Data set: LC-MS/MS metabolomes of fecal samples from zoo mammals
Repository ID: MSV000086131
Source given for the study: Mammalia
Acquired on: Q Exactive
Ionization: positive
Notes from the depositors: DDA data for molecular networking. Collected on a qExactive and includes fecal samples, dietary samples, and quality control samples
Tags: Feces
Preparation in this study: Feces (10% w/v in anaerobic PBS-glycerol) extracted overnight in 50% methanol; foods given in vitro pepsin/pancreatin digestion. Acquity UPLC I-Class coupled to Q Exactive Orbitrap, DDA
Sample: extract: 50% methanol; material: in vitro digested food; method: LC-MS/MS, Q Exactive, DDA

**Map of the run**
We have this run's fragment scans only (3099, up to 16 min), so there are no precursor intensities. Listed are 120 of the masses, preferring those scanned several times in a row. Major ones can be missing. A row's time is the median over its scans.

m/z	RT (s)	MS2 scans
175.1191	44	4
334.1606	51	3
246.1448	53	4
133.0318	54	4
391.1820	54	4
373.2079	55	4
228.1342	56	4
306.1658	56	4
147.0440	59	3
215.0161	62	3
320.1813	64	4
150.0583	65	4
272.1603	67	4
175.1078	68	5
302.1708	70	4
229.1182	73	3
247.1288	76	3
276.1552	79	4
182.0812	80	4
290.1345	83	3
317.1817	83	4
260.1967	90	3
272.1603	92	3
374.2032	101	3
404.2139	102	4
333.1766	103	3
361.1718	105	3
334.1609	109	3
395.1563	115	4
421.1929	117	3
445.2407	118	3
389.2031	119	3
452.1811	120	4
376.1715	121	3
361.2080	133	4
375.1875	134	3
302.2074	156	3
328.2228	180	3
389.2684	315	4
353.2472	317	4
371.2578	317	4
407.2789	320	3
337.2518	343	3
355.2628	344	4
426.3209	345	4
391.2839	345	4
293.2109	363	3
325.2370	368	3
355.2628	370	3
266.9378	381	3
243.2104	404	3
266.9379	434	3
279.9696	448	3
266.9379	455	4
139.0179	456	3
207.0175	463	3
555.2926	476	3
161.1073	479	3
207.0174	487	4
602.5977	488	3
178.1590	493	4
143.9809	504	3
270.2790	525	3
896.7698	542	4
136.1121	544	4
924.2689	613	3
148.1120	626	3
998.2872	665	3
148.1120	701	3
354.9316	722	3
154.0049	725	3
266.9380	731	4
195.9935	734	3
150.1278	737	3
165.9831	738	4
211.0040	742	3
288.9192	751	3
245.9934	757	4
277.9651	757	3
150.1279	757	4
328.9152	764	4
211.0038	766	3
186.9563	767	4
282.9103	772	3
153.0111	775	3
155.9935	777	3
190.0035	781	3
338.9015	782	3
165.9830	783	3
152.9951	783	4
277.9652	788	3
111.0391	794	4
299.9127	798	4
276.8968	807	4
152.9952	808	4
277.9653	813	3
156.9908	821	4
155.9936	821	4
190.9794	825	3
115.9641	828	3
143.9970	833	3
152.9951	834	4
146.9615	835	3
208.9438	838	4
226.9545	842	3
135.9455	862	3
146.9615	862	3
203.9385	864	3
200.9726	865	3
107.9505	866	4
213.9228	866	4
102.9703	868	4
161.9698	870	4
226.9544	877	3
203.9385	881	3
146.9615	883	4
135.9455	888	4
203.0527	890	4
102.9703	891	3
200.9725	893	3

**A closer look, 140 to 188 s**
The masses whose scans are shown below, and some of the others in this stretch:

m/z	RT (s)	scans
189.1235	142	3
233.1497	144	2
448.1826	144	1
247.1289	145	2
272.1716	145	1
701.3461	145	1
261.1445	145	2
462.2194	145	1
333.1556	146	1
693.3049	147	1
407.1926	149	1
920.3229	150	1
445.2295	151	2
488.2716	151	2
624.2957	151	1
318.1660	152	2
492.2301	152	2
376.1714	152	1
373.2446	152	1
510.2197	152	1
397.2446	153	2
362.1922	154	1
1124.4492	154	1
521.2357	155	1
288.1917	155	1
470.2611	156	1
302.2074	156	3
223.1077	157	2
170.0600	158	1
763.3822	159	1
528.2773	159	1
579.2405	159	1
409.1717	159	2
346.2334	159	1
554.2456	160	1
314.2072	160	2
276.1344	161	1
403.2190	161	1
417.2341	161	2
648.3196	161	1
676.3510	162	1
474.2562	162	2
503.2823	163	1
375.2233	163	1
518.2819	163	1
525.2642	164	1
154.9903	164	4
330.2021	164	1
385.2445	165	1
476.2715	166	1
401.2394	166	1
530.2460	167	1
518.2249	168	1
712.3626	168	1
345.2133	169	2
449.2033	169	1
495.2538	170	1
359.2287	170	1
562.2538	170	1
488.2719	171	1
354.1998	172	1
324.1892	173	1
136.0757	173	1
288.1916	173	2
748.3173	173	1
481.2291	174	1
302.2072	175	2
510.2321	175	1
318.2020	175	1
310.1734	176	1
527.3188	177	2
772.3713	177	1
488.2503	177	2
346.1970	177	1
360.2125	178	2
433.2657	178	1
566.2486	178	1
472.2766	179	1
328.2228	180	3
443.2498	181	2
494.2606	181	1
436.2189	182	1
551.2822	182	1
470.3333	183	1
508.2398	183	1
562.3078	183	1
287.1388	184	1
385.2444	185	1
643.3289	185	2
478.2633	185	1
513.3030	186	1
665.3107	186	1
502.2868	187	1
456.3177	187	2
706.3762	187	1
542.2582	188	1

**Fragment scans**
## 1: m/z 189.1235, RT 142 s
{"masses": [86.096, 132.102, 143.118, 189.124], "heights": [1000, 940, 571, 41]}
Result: Ion C8H17N2O3+, likely [M+H]+ of C8H16N2O3; structure open. Class: Carboxylic acids and derivatives.
Possible structures for C8H16N2O3 [M+H]+ (probability): Gly-Ile, CCC(C)C(NC(=O)CN)C(=O)O: 0.16; Gly-Leu, CC(C)CC(NC(=O)CN)C(=O)O: 0.12; none of these: 0.72

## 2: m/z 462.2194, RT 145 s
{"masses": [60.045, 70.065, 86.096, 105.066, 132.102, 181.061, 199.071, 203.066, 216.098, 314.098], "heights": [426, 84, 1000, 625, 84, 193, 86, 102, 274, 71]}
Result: Ion C18H32N5O9+, likely [M+H]+ of C18H31N5O9; structure open.
Possible structures for C18H31N5O9 [M+H]+ (probability): CCC(C)C(NC(=O)C(CC(=O)O)NC(=O)C(CCC(N)=O)NC(=O)C(N)CO)C(=O)O (in silico): 0.09; CC(C)CC(NC(=O)C(CC(=O)O)NC(=O)C(CCC(N)=O)NC(=O)C(N)CO)C(=O)O (in silico): 0.04; none of these: 0.87

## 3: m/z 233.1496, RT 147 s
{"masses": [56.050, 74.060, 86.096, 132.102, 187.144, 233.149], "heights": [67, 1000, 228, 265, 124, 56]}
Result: Precursor loses CH2O2 to 187.144. Ion C10H21N2O4+, likely [M+H]+ of C10H20N2O4; structure open. Class: Carboxylic acids and derivatives.

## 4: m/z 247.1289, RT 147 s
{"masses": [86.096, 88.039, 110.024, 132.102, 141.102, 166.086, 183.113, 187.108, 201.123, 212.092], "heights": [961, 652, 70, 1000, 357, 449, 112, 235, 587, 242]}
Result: C10H18N2O5, seen as [M+H]+. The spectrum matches aspartylleucine, CC(C)CC(NC(=O)C(N)CC(=O)O)C(=O)O (MSI level 2). A positional isomer or stereoisomer could give the same spectrum. Compound class: Carboxylic acids and derivatives.

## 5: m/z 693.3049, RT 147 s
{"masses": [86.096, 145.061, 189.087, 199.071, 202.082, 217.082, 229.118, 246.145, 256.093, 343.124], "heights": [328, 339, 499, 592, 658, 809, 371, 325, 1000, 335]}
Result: Ion C26H45N8O14+, likely [M+H]+ of C26H44N8O14; structure open.

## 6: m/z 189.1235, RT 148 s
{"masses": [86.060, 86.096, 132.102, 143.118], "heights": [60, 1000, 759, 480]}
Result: Ion C8H17N2O3+, likely [M+H]+ of C8H16N2O3; structure open. Class: Carboxylic acids and derivatives.
Possible structures for C8H16N2O3 [M+H]+ (probability): Gly-Ile, CCC(C)C(NC(=O)CN)C(=O)O: 0.16; Gly-Leu, CC(C)CC(NC(=O)CN)C(=O)O: 0.12; none of these: 0.72

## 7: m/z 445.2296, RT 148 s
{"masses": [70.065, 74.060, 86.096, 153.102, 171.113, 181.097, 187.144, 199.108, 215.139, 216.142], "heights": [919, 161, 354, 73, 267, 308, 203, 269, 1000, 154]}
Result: Ion C19H33N4O8+, likely [M+H]+ of C19H32N4O8; structure open. Class: Polypeptides.

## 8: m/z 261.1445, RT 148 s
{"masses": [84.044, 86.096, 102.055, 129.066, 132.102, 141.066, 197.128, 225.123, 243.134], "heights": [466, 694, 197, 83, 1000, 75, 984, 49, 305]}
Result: Ion C11H21N2O5+, likely [M+H]+ of C11H20N2O5; structure open. Class: Carboxylic acids and derivatives.
Possible structures for C11H20N2O5 [M+H]+ (probability): Glu-Leu, CC(C)CC(NC(=O)C(N)CCC(=O)O)C(=O)O: 0.50; glutamylisoleucine, CCC(C)C(NC(=O)C(N)CCC(=O)O)C(=O)O: 0.04; none of these: 0.46

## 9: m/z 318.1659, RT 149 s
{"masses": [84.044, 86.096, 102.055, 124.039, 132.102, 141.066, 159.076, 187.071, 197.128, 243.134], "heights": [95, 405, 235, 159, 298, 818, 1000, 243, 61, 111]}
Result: Precursor loses C2H5NO2 to 243.134. Tentatively Gly-Glu-Leu, CC(C)CC(NC(=O)C(CCC(=O)O)NC(=O)CN)C(=O)O or a related isomer (C13H23N3O6, [M+H]+). Class: Carboxylic acids and derivatives.
Possible structures for C13H23N3O6 [M+H]+ (probability): Gly-Glu-Leu, CC(C)CC(NC(=O)C(CCC(=O)O)NC(=O)CN)C(=O)O: 0.33; Gly-Glu-Ile, CCC(C)C(NC(=O)C(CCC(=O)O)NC(=O)CN)C(=O)O: 0.09; none of these: 0.58

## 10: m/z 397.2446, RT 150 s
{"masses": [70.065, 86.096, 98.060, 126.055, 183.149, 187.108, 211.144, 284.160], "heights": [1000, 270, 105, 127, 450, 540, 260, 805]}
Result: Ion C19H33N4O5+, likely [M+H]+ of C19H32N4O5; structure open. Class: Polypeptides.
Possible structures for C19H32N4O5 [M+H]+ (probability): CC(C)CC(N)C(=O)N1CCCC1C(=O)N1CCCC1C(=O)NC(C)C(=O)O (in silico): 0.07; CCC(C)C(N)C(=O)N1CCCC1C(=O)N1CCCC1C(=O)NC(C)C(=O)O (in silico): 0.07; none of these: 0.86

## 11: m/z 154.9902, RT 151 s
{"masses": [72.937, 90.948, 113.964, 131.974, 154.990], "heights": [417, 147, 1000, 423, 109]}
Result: Reads as inorganic or metal-containing ion.

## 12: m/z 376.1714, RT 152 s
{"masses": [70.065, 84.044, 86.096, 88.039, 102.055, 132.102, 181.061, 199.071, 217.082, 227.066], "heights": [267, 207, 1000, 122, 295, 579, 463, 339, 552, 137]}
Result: Ion C15H26N3O8+, likely [M+H]+ of C15H25N3O8; structure open. Class: Polypeptides.
Possible structures for C15H25N3O8 [M+H]+ (probability): Asp-Glu-Leu, CC(C)CC(NC(=O)C(CCC(=O)O)NC(=O)C(N)CC(=O)O)C(=O)O: 0.10; Asp-Glu-Ile, CCC(C)C(NC(=O)C(CCC(=O)O)NC(=O)C(N)CC(=O)O)C(=O)O: 0.07; Glu-Asp-Ile, CCC(C)C(NC(=O)C(CC(=O)O)NC(=O)C(N)CCC(=O)O)C(=O)O: 0.04; none of these: 0.79

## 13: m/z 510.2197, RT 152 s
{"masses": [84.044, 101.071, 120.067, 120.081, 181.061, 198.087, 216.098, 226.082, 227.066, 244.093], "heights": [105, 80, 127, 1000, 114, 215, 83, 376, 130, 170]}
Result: Ion C22H32N5O9+, likely [M+H]+ of C22H31N5O9; structure open. Class: Polypeptides.
Possible structures for C22H31N5O9 [M+H]+ (probability): CC(O)C(NC(=O)C(Cc1ccccc1)NC(=O)C(CC(=O)O)NC(=O)C(N)CCC(N)=O)C(=O)O (in silico): 0.19; none of these: 0.81

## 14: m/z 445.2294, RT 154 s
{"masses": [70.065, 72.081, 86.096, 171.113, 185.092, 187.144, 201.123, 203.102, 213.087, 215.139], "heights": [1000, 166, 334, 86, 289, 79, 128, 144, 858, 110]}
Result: Ion C19H33N4O8+, likely [M+H]+ of C19H32N4O8; structure open.

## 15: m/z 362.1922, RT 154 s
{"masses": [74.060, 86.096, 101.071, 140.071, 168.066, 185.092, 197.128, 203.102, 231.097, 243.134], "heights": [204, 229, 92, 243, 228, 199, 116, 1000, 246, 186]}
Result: Ion C15H28N3O7+, likely [M+H]+ of C15H27N3O7; structure open. Class: Polypeptides.
Possible structures for C15H27N3O7 [M+H]+ (probability): Thr-Glu-Leu, CC(C)CC(NC(=O)C(CCC(=O)O)NC(=O)C(N)C(C)O)C(=O)O: 0.25; Thr-Glu-Ile, CCC(C)C(NC(=O)C(CCC(=O)O)NC(=O)C(N)C(C)O)C(=O)O: 0.09; none of these: 0.66

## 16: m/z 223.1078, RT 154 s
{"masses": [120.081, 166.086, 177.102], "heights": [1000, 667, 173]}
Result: Level 2: Glycyl-L-phenylalanine | C11H14N2O3 | [M+H]+ | C(=O)(CN)NC(Cc1ccccc1)C(=O)O. Belongs to Organic acids and derivatives / Carboxylic acids and derivatives.

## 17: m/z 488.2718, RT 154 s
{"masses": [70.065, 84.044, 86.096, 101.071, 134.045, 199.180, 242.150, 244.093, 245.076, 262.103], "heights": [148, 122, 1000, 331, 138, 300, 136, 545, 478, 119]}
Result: Composition C21H38N5O8+; not identified further.

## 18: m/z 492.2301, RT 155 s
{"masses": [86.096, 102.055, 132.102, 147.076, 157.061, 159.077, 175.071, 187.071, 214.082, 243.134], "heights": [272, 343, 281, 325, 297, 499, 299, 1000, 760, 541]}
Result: Ion C19H34N5O10+, likely [M+H]+ of C19H33N5O10; structure open. Class: Polypeptides.
Possible structures for C19H33N5O10 [M+H]+ (probability): CC(C)CC(NC(=O)C(CCC(=O)O)NC(=O)CNC(=O)C(CO)NC(=O)C(N)CO)C(=O)O (in silico): 0.12; none of these: 0.88

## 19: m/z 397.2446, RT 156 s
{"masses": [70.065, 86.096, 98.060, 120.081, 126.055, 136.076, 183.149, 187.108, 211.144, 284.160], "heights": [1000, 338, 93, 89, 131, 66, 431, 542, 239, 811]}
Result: Ion C19H33N4O5+, likely [M+H]+ of C19H32N4O5; structure open. Class: Polypeptides.
Possible structures for C19H32N4O5 [M+H]+ (probability): CC(C)CC(N)C(=O)N1CCCC1C(=O)N1CCCC1C(=O)NC(C)C(=O)O (in silico): 0.07; CCC(C)C(N)C(=O)N1CCCC1C(=O)N1CCCC1C(=O)NC(C)C(=O)O (in silico): 0.07; none of these: 0.86

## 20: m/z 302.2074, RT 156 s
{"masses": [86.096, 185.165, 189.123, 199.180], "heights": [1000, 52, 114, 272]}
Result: Ion C14H28N3O4+, likely [M+H]+ of C14H27N3O4; structure open.

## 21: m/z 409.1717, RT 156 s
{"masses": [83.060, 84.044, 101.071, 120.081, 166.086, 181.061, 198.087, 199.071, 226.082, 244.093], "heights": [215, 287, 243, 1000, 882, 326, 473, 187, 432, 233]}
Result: Tentatively Gln-Asp-Phe, NC(=O)CCC(N)C(=O)NC(CC(=O)O)C(=O)NC(Cc1ccccc1)C(=O)O or a related isomer (C18H24N4O7, [M+H]+). Class: Polypeptides.

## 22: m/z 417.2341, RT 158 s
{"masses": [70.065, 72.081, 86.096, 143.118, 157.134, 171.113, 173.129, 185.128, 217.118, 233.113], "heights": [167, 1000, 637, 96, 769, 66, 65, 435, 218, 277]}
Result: Ion C18H33N4O7+, likely [M+H]+ of C18H32N4O7; structure open. Class: Polypeptides.
Possible structures for C18H32N4O7 [M+H]+ (probability): CC(C)CC(NC(=O)C(C)N)C(=O)NC(C(=O)NC(CC(=O)O)C(=O)O)C(C)C (in silico): 0.07; CCC(C)C(NC(=O)C(C)N)C(=O)NC(C(=O)NC(CC(=O)O)C(=O)O)C(C)C (in silico): 0.03; none of these: 0.90

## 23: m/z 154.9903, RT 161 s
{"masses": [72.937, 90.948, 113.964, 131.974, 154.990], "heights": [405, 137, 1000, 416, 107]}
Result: Reads as inorganic or metal-containing ion.

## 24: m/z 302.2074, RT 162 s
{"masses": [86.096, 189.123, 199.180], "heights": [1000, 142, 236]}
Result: Ion C14H28N3O4+, likely [M+H]+ of C14H27N3O4; structure open.

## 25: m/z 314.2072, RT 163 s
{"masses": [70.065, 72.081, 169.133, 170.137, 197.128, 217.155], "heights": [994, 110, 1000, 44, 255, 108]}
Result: [M+H]+ of C15H27N3O4; probably Pro-Val-Val, CC(C)C(NC(=O)C(NC(=O)C1CCCN1)C(C)C)C(=O)O or a near isomer. Class: Polypeptides.

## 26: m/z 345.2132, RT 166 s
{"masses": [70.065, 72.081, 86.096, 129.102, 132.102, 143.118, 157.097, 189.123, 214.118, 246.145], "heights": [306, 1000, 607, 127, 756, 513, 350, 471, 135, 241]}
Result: Ion C15H29N4O5+, likely [M+H]+ of C15H28N4O5; structure open. Class: Polypeptides.

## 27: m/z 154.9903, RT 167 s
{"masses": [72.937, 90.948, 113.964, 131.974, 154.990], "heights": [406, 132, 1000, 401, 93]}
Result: Reads as inorganic or metal-containing ion.

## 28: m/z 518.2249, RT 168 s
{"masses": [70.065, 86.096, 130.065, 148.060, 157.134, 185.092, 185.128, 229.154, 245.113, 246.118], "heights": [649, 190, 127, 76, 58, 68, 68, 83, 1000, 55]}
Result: Ion C24H32N5O8+, likely [M+H]+ of C24H31N5O8; structure open. Class: Polypeptides.
Possible structures for C24H31N5O8 [M+H]+ (probability): NC(Cc1c[nH]c2ccccc12)C(=O)NC(CO)C(=O)N1CCCC1C(=O)NC(CCC(=O)O)C(=O)O (in silico): 0.20; none of these: 0.80

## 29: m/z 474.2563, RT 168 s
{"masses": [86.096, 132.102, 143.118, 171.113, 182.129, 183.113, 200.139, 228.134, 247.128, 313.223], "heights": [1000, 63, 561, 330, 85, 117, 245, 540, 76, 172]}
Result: Ion C20H36N5O8+, likely [M+H]+ of C20H35N5O8; structure open. Class: Polypeptides.

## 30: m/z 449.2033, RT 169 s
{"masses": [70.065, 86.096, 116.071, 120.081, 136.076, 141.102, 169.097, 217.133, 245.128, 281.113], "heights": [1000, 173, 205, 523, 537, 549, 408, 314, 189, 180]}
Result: Ion C21H29N4O7+, likely [M+H]+ of C21H28N4O7; structure open. Class: Polypeptides.
Possible structures for C21H28N4O7 [M+H]+ (probability): CC(N)C(=O)N1CCCC1C(=O)NC(Cc1ccccc1)C(=O)NC(CC(=O)O)C(=O)O (in silico): 0.22; none of these: 0.78

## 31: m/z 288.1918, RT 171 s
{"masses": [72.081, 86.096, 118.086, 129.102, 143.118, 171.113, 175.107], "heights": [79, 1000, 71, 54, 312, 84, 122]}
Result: Tentatively Ile-Gly-Val, CCC(C)C(N)C(=O)NCC(=O)NC(C(=O)O)C(C)C or a related isomer (C13H25N3O4, [M+H]+). Class: Polypeptides.

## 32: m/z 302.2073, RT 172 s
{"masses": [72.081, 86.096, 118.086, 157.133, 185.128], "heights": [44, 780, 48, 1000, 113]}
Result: Tentatively Ala-Ile-Val, CCC(C)C(NC(=O)C(C)N)C(=O)NC(C(=O)O)C(C)C or a related isomer (C14H27N3O4, [M+H]+).

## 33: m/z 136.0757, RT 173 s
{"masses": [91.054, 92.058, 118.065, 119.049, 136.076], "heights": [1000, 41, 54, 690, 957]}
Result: Composition C8H10NO+; not identified further.

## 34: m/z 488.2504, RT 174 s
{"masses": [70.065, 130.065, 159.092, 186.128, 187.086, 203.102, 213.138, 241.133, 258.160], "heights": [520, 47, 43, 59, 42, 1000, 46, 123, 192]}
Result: Composition C24H34N5O6+; not identified further. Class: Polypeptides.

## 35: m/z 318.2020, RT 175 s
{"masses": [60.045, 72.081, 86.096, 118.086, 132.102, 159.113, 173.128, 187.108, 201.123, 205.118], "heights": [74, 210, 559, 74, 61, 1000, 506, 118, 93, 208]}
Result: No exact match. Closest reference: Ser-Ile, CCC(C)C(NC(=O)C(N)CO)C(=O)O ([M+H]+ 219.1339), shifted by +99.0684 (+C5H9NO). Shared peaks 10, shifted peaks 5. So [M+H]+ of C14H27N3O5. The scaffold is a hypothesis.

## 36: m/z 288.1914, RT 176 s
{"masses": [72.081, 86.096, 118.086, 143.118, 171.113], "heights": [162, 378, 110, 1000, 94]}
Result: Ion C13H26N3O4+, likely [M+H]+ of C13H25N3O4; structure open.
Possible structures for C13H25N3O4 [M+H]+ (probability): Gly-Ile-Val, CCC(C)C(NC(=O)CN)C(=O)NC(C(=O)O)C(C)C: 0.23; Gly-Leu-Val, CC(C)CC(NC(=O)CN)C(=O)NC(C(=O)O)C(C)C: 0.07; none of these: 0.70

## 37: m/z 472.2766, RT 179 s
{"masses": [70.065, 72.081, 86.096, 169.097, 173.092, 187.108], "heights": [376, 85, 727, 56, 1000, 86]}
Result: Ion C21H38N5O7+, likely [M+H]+ of C21H37N5O7; structure open.

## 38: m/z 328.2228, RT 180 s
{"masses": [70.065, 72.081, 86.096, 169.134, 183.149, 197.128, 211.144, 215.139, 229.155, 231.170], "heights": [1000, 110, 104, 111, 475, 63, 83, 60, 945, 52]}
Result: Tentatively Diprotin B, CC(C)CC(NC(=O)C1CCCN1C(=O)C(N)C(C)C)C(=O)O or a related isomer (C16H29N3O4, [M+H]+). Class: Carboxylic acids and derivatives.
Possible structures for C16H29N3O4 [M+H]+ (probability): Diprotin B, CC(C)CC(NC(=O)C1CCCN1C(=O)C(N)C(C)C)C(=O)O: 0.30; CCC(C)C(NC(=O)C1CCCN1C(=O)C(N)C(C)C)C(=O)O: 0.11; none of these: 0.59

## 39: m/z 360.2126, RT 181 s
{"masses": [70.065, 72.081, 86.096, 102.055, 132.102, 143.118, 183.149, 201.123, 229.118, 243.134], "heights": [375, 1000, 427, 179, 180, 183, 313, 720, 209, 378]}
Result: Ion C16H30N3O6+, likely [M+H]+ of C16H29N3O6; structure open.
Possible structures for C16H29N3O6 [M+H]+ (probability): Val-Glu-Ile, CCC(C)C(NC(=O)C(CCC(=O)O)NC(=O)C(N)C(C)C)C(=O)O: 0.07; Glu-Val-Ile, CCC(C)C(NC(=O)C(NC(=O)C(N)CCC(=O)O)C(C)C)C(=O)O: 0.03; none of these: 0.90

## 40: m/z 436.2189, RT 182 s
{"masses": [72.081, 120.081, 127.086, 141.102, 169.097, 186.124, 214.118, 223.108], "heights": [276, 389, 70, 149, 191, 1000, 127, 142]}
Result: Ion C20H30N5O6+, likely [M+H]+ of C20H29N5O6; structure open. Class: Polypeptides.
Possible structures for C20H29N5O6 [M+H]+ (probability): CC(C)C(NC(=O)C(N)CC(N)=O)C(=O)NC(Cc1ccccc1)C(=O)NCC(=O)O (in silico): 0.21; none of these: 0.79

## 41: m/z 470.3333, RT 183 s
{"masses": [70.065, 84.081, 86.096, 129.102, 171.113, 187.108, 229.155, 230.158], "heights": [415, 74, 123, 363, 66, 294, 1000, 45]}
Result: Composition C23H44N5O5+; not identified further.

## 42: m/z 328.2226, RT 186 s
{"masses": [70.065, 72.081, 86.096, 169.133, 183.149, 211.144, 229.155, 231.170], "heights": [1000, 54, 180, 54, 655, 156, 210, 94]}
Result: Tentatively Diprotin B, CC(C)CC(NC(=O)C1CCCN1C(=O)C(N)C(C)C)C(=O)O or a related isomer (C16H29N3O4, [M+H]+). Class: Carboxylic acids and derivatives.
Possible structures for C16H29N3O4 [M+H]+ (probability): Diprotin B, CC(C)CC(NC(=O)C1CCCN1C(=O)C(N)C(C)C)C(=O)O: 0.30; CCC(C)C(NC(=O)C1CCCN1C(=O)C(N)C(C)C)C(=O)O: 0.11; none of these: 0.59

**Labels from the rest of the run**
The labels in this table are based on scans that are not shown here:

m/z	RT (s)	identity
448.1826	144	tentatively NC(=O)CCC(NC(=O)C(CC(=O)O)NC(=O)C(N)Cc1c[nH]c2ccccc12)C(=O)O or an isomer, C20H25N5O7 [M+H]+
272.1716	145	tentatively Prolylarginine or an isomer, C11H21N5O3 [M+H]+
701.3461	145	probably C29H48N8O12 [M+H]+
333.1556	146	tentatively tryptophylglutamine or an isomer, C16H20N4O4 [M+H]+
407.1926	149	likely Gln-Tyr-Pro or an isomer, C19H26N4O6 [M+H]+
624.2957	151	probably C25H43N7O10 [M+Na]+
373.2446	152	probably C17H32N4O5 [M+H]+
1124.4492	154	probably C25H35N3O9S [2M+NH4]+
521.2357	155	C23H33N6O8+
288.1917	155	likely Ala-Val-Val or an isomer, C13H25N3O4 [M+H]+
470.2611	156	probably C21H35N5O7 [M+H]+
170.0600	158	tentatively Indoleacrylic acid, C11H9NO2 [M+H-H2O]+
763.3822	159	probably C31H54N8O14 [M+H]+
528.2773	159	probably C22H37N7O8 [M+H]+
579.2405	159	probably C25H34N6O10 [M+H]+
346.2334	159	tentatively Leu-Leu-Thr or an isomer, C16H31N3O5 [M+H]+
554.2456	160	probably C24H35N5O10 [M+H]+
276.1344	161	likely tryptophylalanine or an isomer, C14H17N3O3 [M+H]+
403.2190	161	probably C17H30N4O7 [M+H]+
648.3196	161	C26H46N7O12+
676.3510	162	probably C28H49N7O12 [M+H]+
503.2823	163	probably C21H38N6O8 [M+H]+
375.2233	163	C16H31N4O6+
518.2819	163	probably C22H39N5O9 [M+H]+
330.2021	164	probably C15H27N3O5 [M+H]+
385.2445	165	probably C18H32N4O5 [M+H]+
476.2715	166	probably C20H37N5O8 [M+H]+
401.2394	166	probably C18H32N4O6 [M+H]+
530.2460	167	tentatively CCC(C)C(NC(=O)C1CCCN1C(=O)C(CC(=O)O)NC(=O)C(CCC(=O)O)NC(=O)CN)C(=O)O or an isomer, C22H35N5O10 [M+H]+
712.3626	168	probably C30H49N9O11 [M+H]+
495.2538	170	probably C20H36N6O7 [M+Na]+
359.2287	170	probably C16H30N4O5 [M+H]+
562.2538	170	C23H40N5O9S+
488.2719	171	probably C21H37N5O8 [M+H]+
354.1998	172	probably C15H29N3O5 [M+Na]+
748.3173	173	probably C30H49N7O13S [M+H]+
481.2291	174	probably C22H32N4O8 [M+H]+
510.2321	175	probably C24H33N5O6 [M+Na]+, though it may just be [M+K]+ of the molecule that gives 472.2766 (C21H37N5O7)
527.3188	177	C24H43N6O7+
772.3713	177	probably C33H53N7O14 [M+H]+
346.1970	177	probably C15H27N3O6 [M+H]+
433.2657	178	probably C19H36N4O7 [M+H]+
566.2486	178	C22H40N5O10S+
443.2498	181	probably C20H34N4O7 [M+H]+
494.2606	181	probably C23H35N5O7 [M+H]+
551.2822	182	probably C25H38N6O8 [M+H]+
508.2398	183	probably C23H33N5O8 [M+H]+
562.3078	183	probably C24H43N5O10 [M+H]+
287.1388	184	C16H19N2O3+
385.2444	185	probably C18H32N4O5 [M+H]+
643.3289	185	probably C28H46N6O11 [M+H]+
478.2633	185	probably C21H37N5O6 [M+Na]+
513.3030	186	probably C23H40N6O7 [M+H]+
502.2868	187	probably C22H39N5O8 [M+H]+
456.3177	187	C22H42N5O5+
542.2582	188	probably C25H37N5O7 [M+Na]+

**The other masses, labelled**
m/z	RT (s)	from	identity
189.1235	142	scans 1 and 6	probably C8H16N2O3 [M+H]+
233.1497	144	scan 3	probably C10H20N2O4 [M+H]+
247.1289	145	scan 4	putatively aspartylleucine or an isomer, C10H18N2O5 [M+H]+
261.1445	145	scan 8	probably C11H20N2O5 [M+H]+
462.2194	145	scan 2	probably C18H31N5O9 [M+H]+
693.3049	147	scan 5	probably C26H44N8O14 [M+H]+
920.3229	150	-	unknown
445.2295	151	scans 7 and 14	probably C19H32N4O8 [M+H]+
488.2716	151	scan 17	C21H38N5O8+
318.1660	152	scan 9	tentatively Gly-Glu-Leu or an isomer, C13H23N3O6 [M+H]+
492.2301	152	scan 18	probably C19H33N5O10 [M+H]+
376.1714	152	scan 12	probably C15H25N3O8 [M+H]+
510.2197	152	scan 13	probably C22H31N5O9 [M+H]+
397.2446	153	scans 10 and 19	probably C19H32N4O5 [M+H]+
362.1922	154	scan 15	probably C15H27N3O7 [M+H]+
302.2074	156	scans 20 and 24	probably C14H27N3O4 [M+H]+
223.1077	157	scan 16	putatively Glycyl-L-phenylalanine, C11H14N2O3 [M+H]+
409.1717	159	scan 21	tentatively Gln-Asp-Phe or an isomer, C18H24N4O7 [M+H]+
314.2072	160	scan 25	likely Pro-Val-Val or an isomer, C15H27N3O4 [M+H]+
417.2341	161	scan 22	probably C18H32N4O7 [M+H]+
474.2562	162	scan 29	probably C20H35N5O8 [M+H]+
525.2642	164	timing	probably [M+Na]+ of the molecule that gives 503.2823 (C21H38N6O8)
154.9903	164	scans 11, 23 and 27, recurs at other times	probably an inorganic or metal-containing ion (perhaps background, or a peak's tail)
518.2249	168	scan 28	probably C24H31N5O8 [M+H]+
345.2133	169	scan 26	probably C15H28N4O5 [M+H]+
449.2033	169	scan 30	probably C21H28N4O7 [M+H]+
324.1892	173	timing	probably [M+Na]+ of the molecule that gives 302.2072 (tentatively Ala-Ile-Val or an isomer)
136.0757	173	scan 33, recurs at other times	C8H10NO+ (perhaps background, or a peak's tail)
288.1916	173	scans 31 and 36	tentatively Ile-Gly-Val or an isomer, C13H25N3O4 [M+H]+
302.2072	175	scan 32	tentatively Ala-Ile-Val or an isomer, C14H27N3O4 [M+H]+
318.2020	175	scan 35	probably C14H27N3O5 [M+H]+
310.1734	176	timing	probably [M+Na]+ of the molecule that gives 288.1916 (tentatively Ile-Gly-Val or an isomer)
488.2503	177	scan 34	C24H34N5O6+
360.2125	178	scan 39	probably C16H29N3O6 [M+H]+
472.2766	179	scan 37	probably C21H37N5O7 [M+H]+
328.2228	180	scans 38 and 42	tentatively Diprotin B or an isomer, C16H29N3O4 [M+H]+
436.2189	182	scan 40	probably C20H29N5O6 [M+H]+
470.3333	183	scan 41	C23H44N5O5+
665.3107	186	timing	probably [M+Na]+ of the molecule that gives 643.3289 (C28H46N6O11)
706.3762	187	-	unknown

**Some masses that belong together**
- At 163 s, 2 masses probably come from one molecule, C21H38N6O8: 503.2823 [M+H]+ and 525.2642 [M+Na]+.
- At 173 s, 2 masses probably come from one molecule, tentatively Ile-Gly-Val or an isomer (C13H25N3O4): 288.1916 [M+H]+ and 310.1734 [M+Na]+.
- At 175 s, 2 masses probably come from one molecule, tentatively Ala-Ile-Val or an isomer (C14H27N3O4): 302.2072 [M+H]+ and 324.1892 [M+Na]+.
- At 185 s, 2 masses probably come from one molecule, C28H46N6O11: 643.3289 [M+H]+ and 665.3107 [M+Na]+.